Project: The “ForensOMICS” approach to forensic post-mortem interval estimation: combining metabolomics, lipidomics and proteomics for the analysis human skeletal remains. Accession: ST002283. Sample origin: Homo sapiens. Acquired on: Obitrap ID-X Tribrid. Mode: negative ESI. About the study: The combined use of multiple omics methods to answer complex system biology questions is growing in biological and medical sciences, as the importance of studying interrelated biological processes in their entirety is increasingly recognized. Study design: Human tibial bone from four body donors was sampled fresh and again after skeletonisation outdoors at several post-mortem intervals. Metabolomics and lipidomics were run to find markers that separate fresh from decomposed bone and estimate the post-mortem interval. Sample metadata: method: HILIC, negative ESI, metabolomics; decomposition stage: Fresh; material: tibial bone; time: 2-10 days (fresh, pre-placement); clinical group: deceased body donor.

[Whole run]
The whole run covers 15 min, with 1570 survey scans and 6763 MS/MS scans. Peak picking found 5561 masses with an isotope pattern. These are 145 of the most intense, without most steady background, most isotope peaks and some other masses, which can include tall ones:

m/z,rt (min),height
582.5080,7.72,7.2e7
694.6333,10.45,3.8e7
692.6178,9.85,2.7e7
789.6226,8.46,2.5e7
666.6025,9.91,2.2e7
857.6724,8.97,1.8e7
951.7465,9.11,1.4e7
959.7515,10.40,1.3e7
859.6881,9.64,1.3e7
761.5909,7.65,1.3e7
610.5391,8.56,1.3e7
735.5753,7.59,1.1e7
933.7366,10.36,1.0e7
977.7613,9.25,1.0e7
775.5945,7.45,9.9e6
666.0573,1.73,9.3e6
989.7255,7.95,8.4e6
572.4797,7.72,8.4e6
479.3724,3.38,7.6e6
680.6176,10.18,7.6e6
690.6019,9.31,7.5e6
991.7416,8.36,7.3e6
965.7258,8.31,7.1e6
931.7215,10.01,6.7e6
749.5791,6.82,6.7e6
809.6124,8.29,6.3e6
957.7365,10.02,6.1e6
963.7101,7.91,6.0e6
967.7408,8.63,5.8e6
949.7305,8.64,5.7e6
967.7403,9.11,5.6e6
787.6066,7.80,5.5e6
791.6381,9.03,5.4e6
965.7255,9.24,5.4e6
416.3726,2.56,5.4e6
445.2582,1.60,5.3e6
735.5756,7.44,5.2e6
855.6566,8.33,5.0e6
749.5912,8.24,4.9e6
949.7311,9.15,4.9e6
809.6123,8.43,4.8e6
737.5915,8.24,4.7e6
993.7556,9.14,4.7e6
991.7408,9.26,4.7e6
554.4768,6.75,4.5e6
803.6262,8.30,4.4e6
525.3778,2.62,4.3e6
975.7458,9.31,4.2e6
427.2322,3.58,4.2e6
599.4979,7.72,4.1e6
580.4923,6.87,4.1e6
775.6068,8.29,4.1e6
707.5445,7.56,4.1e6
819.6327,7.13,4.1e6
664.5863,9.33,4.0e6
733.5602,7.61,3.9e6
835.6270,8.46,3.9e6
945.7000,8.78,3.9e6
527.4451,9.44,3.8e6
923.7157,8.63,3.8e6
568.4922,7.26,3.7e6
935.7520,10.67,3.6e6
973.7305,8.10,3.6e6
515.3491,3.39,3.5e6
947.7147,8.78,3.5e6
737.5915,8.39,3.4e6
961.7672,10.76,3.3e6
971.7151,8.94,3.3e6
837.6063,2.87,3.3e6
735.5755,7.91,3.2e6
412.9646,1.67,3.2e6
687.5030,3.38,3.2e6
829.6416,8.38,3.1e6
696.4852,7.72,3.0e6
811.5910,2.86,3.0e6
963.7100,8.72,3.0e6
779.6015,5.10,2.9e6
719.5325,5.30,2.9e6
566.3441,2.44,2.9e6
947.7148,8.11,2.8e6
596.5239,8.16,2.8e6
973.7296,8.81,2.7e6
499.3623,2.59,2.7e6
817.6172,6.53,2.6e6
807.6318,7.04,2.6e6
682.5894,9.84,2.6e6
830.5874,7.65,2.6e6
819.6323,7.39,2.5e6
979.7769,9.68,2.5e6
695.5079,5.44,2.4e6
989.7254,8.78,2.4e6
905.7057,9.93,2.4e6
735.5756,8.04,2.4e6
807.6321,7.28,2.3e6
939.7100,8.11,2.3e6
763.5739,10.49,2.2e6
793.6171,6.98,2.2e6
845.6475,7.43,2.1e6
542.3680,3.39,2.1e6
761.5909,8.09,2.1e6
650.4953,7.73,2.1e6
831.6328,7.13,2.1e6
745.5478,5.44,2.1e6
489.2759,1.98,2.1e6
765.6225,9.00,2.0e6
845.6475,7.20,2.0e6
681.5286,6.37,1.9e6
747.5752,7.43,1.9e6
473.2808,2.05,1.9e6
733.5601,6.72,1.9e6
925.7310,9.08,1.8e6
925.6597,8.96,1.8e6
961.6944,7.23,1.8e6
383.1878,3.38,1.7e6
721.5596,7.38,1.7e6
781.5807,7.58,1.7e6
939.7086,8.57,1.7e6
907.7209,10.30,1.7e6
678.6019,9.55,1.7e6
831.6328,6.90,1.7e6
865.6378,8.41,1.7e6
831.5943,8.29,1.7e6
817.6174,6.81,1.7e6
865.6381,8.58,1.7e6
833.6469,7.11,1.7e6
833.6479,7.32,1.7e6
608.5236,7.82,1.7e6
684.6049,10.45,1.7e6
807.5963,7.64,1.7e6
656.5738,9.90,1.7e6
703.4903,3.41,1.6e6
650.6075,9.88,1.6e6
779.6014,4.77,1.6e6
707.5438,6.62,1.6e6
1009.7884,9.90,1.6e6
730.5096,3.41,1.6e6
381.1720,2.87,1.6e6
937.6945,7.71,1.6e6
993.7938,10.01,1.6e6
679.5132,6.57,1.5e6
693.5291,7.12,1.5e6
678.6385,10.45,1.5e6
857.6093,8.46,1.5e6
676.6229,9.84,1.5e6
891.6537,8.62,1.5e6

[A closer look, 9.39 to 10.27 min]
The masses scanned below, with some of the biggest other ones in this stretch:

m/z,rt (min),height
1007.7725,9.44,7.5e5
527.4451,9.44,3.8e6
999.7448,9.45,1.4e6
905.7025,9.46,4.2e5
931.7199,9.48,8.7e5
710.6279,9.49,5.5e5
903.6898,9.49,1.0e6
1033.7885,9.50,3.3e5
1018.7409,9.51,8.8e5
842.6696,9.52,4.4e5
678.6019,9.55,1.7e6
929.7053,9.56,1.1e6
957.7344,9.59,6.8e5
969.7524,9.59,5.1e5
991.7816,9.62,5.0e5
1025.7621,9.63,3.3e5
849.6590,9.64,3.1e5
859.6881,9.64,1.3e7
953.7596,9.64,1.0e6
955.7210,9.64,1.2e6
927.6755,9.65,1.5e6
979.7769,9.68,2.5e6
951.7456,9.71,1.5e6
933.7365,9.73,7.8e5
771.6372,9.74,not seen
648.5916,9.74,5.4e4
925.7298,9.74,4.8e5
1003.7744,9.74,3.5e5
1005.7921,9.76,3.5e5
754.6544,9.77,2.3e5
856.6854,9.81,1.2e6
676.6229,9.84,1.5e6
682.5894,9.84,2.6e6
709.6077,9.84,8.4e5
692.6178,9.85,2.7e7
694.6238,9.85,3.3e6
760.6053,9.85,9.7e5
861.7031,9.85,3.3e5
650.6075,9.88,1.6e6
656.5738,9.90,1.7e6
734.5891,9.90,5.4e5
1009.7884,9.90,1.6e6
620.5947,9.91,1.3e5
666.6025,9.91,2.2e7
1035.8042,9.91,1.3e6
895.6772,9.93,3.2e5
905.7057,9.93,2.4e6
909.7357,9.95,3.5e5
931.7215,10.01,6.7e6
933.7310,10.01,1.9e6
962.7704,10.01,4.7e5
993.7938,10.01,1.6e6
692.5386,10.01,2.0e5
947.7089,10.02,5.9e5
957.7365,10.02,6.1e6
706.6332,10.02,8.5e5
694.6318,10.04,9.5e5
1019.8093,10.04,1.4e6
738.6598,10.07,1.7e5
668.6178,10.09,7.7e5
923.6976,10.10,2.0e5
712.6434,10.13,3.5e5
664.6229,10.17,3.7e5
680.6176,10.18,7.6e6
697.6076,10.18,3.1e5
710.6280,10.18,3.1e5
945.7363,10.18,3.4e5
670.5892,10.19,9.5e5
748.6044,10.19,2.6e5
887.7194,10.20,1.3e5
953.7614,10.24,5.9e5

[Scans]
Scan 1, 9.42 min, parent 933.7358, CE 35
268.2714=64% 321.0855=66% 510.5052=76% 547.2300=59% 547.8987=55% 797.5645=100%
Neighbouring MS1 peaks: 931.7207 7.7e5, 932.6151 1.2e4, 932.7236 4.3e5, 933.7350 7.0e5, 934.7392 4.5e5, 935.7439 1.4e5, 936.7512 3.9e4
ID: Ion formula probably C56H101O10-. This scan alone may not settle the call. Some main peaks are unassigned, so the spectrum may be mixed.

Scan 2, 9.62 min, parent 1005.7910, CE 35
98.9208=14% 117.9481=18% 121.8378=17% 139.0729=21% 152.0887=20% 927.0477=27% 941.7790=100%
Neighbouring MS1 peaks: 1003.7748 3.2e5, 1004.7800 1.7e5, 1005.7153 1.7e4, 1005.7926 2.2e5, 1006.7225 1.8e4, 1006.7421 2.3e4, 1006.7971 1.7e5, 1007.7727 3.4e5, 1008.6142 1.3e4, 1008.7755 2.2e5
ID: Ion formula probably C67H105O6-. This scan alone may not settle the call. Some main peaks are unassigned, so the spectrum may be mixed.

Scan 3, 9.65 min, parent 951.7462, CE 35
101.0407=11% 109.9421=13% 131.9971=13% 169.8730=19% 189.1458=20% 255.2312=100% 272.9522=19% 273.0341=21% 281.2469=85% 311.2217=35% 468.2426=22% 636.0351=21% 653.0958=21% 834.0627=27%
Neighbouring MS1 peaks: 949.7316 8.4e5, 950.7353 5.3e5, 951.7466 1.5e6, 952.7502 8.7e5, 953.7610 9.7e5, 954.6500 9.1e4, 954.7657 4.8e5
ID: Ion formula probably C63H99O6-.
Peak assignments:
- 101.0407: C8H5-
- 255.2312: C16H31O2-
- 281.2469: C18H33O2-
- 311.2217: C18H31O4-

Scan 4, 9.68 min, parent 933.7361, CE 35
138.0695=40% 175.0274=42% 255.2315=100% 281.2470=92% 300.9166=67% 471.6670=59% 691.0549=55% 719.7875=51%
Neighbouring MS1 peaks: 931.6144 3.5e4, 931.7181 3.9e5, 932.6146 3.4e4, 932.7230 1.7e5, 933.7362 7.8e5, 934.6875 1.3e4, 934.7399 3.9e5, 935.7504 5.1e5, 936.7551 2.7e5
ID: Ion formula probably C56H101O10-. This scan alone may not settle the call. Some main peaks are unassigned, so the spectrum may be mixed.

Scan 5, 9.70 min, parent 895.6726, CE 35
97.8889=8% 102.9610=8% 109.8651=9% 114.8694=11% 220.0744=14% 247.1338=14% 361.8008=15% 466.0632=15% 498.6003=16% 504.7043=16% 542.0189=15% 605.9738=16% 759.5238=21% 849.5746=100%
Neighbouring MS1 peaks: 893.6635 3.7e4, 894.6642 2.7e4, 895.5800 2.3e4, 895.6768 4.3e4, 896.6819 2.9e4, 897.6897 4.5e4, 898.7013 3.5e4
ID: Ion formula probably C48H97ClN2O8P-. Another ion of the same compound would help confirm this. Some main peaks are unassigned, so the spectrum may be mixed.

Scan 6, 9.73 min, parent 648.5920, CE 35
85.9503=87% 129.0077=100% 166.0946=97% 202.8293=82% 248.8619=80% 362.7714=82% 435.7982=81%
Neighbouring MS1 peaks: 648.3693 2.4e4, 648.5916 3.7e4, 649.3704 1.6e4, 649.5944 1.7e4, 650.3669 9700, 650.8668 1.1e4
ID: Reads as inorganic or metal-containing ion. Estimated probability 0.65.

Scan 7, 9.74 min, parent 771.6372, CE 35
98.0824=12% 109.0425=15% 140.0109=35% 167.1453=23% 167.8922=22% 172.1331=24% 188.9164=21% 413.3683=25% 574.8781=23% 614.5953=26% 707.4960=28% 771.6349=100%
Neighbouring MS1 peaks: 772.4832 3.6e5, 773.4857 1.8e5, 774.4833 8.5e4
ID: Tentatively the lipid PE-Cer 42:1;O2 (C44H89N2O6P, [M-H]-).

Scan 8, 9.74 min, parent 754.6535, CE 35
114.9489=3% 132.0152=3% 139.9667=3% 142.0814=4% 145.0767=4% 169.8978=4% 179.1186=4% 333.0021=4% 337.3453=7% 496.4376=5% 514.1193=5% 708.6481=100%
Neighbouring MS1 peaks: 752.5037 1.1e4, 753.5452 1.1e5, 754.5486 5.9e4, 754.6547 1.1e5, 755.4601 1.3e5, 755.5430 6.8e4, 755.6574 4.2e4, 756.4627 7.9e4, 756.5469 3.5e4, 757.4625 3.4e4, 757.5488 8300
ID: Composition C45H88NO7-; not identified further. This scan alone may not settle the call. Estimated probability 0.98.
Peak assignments:
- 337.3453: C23H45O-
- 496.4376: C30H58NO4-
- 708.6481: C44H86NO5-

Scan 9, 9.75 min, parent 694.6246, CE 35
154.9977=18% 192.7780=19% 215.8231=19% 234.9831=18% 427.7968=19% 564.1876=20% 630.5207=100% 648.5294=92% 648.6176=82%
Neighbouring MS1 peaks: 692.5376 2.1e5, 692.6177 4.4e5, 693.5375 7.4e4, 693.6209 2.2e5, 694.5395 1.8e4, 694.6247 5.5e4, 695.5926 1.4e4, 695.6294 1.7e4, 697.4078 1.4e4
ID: Ion formula probably C43H82NO5-. The selected precursor is its M+2 isotope peak.

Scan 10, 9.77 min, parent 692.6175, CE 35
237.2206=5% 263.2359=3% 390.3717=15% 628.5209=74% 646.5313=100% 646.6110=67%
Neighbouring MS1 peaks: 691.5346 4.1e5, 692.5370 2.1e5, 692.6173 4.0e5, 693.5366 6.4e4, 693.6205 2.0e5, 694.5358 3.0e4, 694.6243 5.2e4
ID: Composition C43H82NO5-; not identified further. Another ion of the same compound would help confirm this. Some main peaks are unassigned, so the spectrum may be mixed.

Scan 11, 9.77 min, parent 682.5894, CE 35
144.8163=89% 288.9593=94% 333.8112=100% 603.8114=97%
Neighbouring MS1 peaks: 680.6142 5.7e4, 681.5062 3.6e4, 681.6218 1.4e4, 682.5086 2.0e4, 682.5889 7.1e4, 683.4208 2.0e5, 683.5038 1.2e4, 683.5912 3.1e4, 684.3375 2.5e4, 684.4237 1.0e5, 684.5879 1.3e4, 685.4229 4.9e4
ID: Elutes with scan 10, and together they fit one molecule, C42H81NO3, as [M+HCOO]- there and [M+Cl]- here. From this scan alone: Reads as inorganic or metal-containing ion. Estimated probability 0.65.

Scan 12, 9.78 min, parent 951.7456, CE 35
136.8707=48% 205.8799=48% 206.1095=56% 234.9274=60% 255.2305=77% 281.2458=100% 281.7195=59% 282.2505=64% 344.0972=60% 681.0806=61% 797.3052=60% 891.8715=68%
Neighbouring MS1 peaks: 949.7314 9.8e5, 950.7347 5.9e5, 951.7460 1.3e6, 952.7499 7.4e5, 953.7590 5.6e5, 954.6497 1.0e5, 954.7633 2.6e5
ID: Ion formula probably C63H99O6-. This scan alone may not settle the call. Some main peaks are unassigned, so the spectrum may be mixed.

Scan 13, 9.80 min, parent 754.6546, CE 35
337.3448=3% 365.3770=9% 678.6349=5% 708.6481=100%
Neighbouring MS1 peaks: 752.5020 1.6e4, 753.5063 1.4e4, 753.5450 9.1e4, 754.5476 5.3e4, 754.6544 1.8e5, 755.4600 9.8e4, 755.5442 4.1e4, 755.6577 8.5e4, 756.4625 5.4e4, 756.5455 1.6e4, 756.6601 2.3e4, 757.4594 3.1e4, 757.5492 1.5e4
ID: Composition C45H88NO7-; not identified further. Estimated probability 1.00.
Peak assignments:
- 365.3770: C25H49O-
- 678.6349: C43H84NO4-
- 708.6481: C44H86NO5-

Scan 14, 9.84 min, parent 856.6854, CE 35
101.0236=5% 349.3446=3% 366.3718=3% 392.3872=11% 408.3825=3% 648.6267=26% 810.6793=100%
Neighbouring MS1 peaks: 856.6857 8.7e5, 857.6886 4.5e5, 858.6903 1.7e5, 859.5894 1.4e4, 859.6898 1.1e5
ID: Composition C49H94NO10-; not identified further. Estimated probability 1.00. Class: Sphingolipids.
Peak assignments:
- 101.0236: C4H5O3-
- 392.3872: C26H50NO-
- 648.6267: C42H82NO3-
- 810.6793: C48H92NO8-

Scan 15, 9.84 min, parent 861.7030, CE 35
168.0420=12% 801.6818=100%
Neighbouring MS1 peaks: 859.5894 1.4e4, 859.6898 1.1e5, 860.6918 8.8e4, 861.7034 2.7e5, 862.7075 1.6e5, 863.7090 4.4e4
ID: Fragments are those of a sphingomyelin. Mass fits SM 42:0;O2, C47H97N2O6P, as [M+HCOO]-.
Peak assignments:
- 168.0420: C4H11NO4P-
- 801.6818: C46H94N2O6P-

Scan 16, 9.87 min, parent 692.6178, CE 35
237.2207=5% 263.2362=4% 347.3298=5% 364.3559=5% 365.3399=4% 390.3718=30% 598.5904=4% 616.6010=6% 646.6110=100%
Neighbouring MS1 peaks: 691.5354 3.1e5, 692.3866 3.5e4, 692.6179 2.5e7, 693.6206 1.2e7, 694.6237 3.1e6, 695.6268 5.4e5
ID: Composition C43H82NO5-; not identified further. Estimated probability 1.00.
Peak assignments:
- 237.2207: C16H29O-
- 263.2362: C18H31O-
- 347.3298: C24H43O-
- 364.3559: C24H46NO-
- 390.3718: C26H48NO-
- 616.6010: C41H78NO2-
- 646.6110: C42H80NO3-

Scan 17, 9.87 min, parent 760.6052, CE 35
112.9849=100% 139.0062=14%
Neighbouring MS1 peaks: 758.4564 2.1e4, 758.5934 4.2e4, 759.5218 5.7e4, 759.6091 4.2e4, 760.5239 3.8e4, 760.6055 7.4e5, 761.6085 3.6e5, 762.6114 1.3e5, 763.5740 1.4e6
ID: Elutes with scan 10, and the two masses fit one molecule, C42H81NO3, as [M+HCOO]- there and [M+HCOO+HCOONa]- here. From this scan alone: Tentatively the lipid Cer 42:2;O2 (C42H81NO3, [M+CF3COO]-). Another ion of the same compound would help confirm this. Estimated probability 0.69.
Peak assignments:
- 112.9849: C2F3O2-

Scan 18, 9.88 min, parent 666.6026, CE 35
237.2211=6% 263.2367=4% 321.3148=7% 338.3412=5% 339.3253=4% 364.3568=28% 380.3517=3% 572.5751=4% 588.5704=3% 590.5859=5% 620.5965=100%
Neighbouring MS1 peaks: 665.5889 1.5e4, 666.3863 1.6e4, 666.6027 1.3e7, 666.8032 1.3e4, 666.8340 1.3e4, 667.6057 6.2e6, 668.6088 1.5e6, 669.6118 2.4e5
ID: Composition C41H80NO5-; not identified further. Estimated probability 1.00.
Peak assignments:
- 237.2211: C16H29O-
- 321.3148: C22H41O-
- 338.3412: C22H44NO-
- 364.3568: C24H46NO-
- 590.5859: C39H76NO2-
- 620.5965: C40H78NO3-

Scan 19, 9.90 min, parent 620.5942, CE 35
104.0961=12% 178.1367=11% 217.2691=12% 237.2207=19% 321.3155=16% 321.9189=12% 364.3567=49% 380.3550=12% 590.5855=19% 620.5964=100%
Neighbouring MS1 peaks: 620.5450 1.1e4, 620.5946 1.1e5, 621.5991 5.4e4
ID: Elutes with scan 18, and the two masses fit one molecule, C40H79NO3, as [M+HCOO]- there and [M-H]- here. Probably Cer 40:1;O2, C40H79NO3, as [M-H]-. Estimated probability 0.75.
Peak assignments:
- 237.2207: C16H29O-
- 321.3155: C22H41O-
- 364.3567: C24H46NO-
- 380.3550: C24H46NO2-
- 590.5855: C39H76NO2-
- 620.5964: C40H78NO3- precursor

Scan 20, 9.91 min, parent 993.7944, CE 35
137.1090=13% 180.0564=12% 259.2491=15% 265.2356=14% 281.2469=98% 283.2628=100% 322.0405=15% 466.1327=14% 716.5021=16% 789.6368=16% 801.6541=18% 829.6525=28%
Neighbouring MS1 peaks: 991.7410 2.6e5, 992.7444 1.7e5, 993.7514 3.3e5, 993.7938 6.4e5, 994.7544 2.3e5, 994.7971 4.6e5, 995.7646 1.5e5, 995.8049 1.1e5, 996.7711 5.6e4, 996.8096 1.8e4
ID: Ion formula probably C66H105O6-.
Peak assignments:
- 281.2469: C18H33O2-
- 283.2628: C18H35O2-
- 789.6368: C52H85O5-
- 801.6541: C57H85O2-

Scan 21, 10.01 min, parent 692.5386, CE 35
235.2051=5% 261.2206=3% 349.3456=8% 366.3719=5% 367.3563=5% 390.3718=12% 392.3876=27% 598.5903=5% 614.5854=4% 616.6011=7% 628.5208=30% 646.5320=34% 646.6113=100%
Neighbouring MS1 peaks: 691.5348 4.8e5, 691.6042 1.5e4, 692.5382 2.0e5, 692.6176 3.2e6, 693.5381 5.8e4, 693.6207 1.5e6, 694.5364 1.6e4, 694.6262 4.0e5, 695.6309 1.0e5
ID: Reads as inorganic or metal-containing ion. This scan alone may not settle the call. Estimated probability 0.78. The spectrum may be mixed.

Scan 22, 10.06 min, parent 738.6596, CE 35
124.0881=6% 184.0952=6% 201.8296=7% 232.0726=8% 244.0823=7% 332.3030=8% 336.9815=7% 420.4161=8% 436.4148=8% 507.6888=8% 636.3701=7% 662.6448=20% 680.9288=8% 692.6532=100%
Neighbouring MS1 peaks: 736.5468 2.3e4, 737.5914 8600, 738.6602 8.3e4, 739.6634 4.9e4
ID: Composition C45H88NO6-; not identified further. Estimated probability 1.00. Class: Sphingolipids.
Peak assignments:
- 420.4161: C28H54NO-
- 436.4148: C28H54NO2-
- 662.6448: C43H84NO3-
- 692.6532: C44H86NO4-

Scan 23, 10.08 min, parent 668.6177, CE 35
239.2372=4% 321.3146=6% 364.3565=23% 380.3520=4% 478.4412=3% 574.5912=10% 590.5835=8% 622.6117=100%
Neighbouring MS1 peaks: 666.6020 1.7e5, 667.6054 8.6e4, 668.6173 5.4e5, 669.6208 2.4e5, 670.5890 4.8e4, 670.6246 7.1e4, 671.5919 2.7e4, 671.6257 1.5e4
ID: Composition C41H82NO5-; not identified further. Estimated probability 1.00.
Peak assignments:
- 239.2372: C16H31O-
- 321.3146: C22H41O-
- 364.3565: C24H46NO-
- 380.3520: C24H46NO2-
- 574.5912: C39H76NO-
- 590.5835: C39H76NO2-
- 622.6117: C40H80NO3-

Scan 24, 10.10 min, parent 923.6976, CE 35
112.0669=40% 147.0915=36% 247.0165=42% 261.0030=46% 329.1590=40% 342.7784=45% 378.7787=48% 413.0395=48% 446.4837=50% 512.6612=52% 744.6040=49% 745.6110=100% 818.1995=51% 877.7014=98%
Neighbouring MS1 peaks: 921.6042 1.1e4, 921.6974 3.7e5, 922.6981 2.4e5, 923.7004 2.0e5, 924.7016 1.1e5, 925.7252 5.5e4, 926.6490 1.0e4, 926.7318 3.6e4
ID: Ion formula probably C61H93O6-. The selected precursor is its M+2 isotope peak.

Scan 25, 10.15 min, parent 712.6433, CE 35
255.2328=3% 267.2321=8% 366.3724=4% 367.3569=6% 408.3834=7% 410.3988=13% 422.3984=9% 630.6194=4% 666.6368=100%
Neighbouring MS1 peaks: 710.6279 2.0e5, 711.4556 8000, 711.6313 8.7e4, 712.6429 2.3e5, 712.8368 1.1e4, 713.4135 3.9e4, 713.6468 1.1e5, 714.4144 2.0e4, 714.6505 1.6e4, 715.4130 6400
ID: Composition C43H86NO6-; not identified further. Estimated probability 1.00.
Peak assignments:
- 267.2321: C17H31O2-
- 367.3569: C24H47O2-
- 408.3834: C26H50NO2-
- 410.3988: C26H52NO2-
- 422.3984: C27H52NO2-
- 666.6368: C42H84NO4-

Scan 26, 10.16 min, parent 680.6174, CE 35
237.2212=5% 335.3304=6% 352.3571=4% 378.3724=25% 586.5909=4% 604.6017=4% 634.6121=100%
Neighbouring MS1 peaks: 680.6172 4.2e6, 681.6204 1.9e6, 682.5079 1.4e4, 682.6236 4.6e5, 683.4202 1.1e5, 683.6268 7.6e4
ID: Composition C42H82NO5-; not identified further. Estimated probability 1.00.
Peak assignments:
- 237.2212: C16H29O-
- 335.3304: C23H43O-
- 378.3724: C25H48NO-
- 604.6017: C40H78NO2-
- 634.6121: C41H80NO3-

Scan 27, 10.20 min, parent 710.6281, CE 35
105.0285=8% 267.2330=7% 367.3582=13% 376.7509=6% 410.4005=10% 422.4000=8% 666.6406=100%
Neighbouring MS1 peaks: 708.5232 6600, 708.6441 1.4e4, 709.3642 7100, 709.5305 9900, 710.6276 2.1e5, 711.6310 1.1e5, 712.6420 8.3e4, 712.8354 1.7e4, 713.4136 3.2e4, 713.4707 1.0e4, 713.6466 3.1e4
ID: Composition C43H84NO6-; not identified further. Estimated probability 0.99. Class: Sphingolipids.
Peak assignments:
- 267.2330: C17H31O2-
- 367.3582: C24H47O2-
- 410.4005: C26H52NO2-
- 422.4000: C27H52NO2-
- 666.6406: C42H84NO4-

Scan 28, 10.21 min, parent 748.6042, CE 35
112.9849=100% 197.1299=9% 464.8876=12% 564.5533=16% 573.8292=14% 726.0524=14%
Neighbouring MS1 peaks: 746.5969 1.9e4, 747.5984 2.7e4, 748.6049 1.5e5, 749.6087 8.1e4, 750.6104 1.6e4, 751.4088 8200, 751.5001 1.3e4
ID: Comes out with scan 26, and together they fit one molecule, C41H81NO3, as [M+HCOO]- there and [M+HCOO+HCOONa]- here. That would make the ion C43H83NNaO7-.
Peak assignments:
- 112.9849: C2H2NaO4-
- 564.5533: C40H70N-

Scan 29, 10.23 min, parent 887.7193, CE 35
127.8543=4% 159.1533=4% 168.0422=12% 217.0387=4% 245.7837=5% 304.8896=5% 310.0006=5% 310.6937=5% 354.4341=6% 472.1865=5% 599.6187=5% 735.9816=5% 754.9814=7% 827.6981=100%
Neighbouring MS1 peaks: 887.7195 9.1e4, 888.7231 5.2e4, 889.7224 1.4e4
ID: Fragments are those of a sphingomyelin. Mass fits SM 44:1;O2, C49H99N2O6P, as [M+HCOO]-.
Peak assignments:
- 168.0422: C4H11NO4P-
- 827.6981: C48H96N2O6P-

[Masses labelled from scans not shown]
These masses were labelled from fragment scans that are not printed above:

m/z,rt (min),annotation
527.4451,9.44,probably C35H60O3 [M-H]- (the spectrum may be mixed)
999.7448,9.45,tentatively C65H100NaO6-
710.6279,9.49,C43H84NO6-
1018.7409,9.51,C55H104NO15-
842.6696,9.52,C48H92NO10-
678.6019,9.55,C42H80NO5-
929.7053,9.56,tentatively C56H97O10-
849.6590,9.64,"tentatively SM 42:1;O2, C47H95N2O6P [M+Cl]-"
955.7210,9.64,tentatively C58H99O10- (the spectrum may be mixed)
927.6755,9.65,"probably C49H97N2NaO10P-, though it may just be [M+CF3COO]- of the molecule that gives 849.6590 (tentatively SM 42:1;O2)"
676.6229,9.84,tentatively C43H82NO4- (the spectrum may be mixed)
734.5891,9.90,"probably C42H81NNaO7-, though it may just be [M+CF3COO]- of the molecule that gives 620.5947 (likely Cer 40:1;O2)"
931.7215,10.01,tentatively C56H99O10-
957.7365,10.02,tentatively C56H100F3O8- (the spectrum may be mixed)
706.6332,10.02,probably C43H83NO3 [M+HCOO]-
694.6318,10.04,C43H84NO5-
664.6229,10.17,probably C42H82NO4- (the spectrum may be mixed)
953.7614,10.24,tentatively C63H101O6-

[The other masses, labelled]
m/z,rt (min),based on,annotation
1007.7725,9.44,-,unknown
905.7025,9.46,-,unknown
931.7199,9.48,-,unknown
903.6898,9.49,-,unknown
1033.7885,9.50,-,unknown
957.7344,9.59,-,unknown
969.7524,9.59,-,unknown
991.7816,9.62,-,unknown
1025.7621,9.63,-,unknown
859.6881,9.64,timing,probably [M+HCOO]- of the molecule that gives 849.6590 (tentatively SM 42:1;O2)
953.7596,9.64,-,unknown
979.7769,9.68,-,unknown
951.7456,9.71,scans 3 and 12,tentatively C63H99O6-
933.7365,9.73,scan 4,tentatively C56H101O10- (the spectrum may be mixed)
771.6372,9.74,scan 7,"tentatively PE-Cer 42:1;O2, C44H89N2O6P [M-H]- (not in the survey scan, so doubtful)"
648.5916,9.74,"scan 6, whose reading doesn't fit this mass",unknown
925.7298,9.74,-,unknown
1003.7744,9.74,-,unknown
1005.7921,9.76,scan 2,tentatively C67H105O6- (the spectrum may be mixed)
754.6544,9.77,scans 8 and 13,probably C45H88NO7-
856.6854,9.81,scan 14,C49H94NO10-
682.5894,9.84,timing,probably [M+Cl]- of the molecule that gives 760.6053 (tentatively Cer 42:2;O2)
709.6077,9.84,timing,probably [M+NO3]- of the molecule that gives 760.6053 (tentatively Cer 42:2;O2)
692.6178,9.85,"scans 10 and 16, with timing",probably [M+HCOO]- of the molecule that gives 760.6053 (tentatively Cer 42:2;O2)
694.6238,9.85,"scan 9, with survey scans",probably an isotope peak of 692.6178
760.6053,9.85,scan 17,"tentatively Cer 42:2;O2, C42H81NO3 [M+CF3COO]-"
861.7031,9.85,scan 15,"SM 42:0;O2, C47H97N2O6P [M+HCOO]-"
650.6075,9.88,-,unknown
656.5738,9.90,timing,probably [M+Cl]- of the molecule that gives 620.5947 (likely Cer 40:1;O2)
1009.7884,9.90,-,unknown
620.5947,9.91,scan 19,"likely Cer 40:1;O2, C40H79NO3 [M-H]-"
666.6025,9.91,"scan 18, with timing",probably [M+HCOO]- of the molecule that gives 620.5947 (likely Cer 40:1;O2)
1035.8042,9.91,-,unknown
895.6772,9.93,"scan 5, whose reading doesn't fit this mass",unknown
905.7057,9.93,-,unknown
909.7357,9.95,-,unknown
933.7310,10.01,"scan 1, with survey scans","probably an isotope peak of 931.7215, and not the ion that its scan alone suggests"
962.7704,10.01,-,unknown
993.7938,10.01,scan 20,tentatively C66H105O6-
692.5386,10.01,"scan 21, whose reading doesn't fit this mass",unknown
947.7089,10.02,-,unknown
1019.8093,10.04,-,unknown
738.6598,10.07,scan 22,C45H88NO6-
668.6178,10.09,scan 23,C41H82NO5-
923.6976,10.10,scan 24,perhaps an isotope peak of C61H93O6-
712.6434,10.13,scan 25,C43H86NO6-
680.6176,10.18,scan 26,"C42H82NO5-, which with 670.5892, 697.6076 and 748.6044 fits [M+HCOO]- of C41H81NO3"
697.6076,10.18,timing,probably [M+NO3]- of the molecule that gives 680.6176 (C41H81NO3)
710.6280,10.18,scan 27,C43H84NO6-
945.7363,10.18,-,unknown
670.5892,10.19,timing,probably [M+Cl]- of the molecule that gives 680.6176 (C41H81NO3)
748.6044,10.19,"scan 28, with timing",probably [M+HCOO+HCOONa]- of the molecule that gives 680.6176 (C41H81NO3)
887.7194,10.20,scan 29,"SM 44:1;O2, C49H99N2O6P [M+HCOO]-"

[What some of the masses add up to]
- At 9.64 min, 2 masses probably come from one molecule, tentatively SM 42:1;O2 (C47H95N2O6P): 849.6590 [M+Cl]- and 859.6881 [M+HCOO]-.
- At 9.85 min, 4 masses probably come from one molecule, tentatively Cer 42:2;O2 (C42H81NO3): 760.6053 [M+CF3COO]-, 692.6178 [M+HCOO]-, 682.5894 [M+Cl]- and 709.6077 [M+NO3]-.
- At 9.91 min, 3 masses probably come from one molecule, likely Cer 40:1;O2 (C40H79NO3): 620.5947 [M-H]-, 666.6025 [M+HCOO]- and 656.5738 [M+Cl]-.
- At 10.18 min, 4 masses probably come from one molecule, C41H81NO3: 680.6176 [M+HCOO]-, 670.5892 [M+Cl]-, 697.6076 [M+NO3]- and 748.6044 [M+HCOO+HCOONa]-.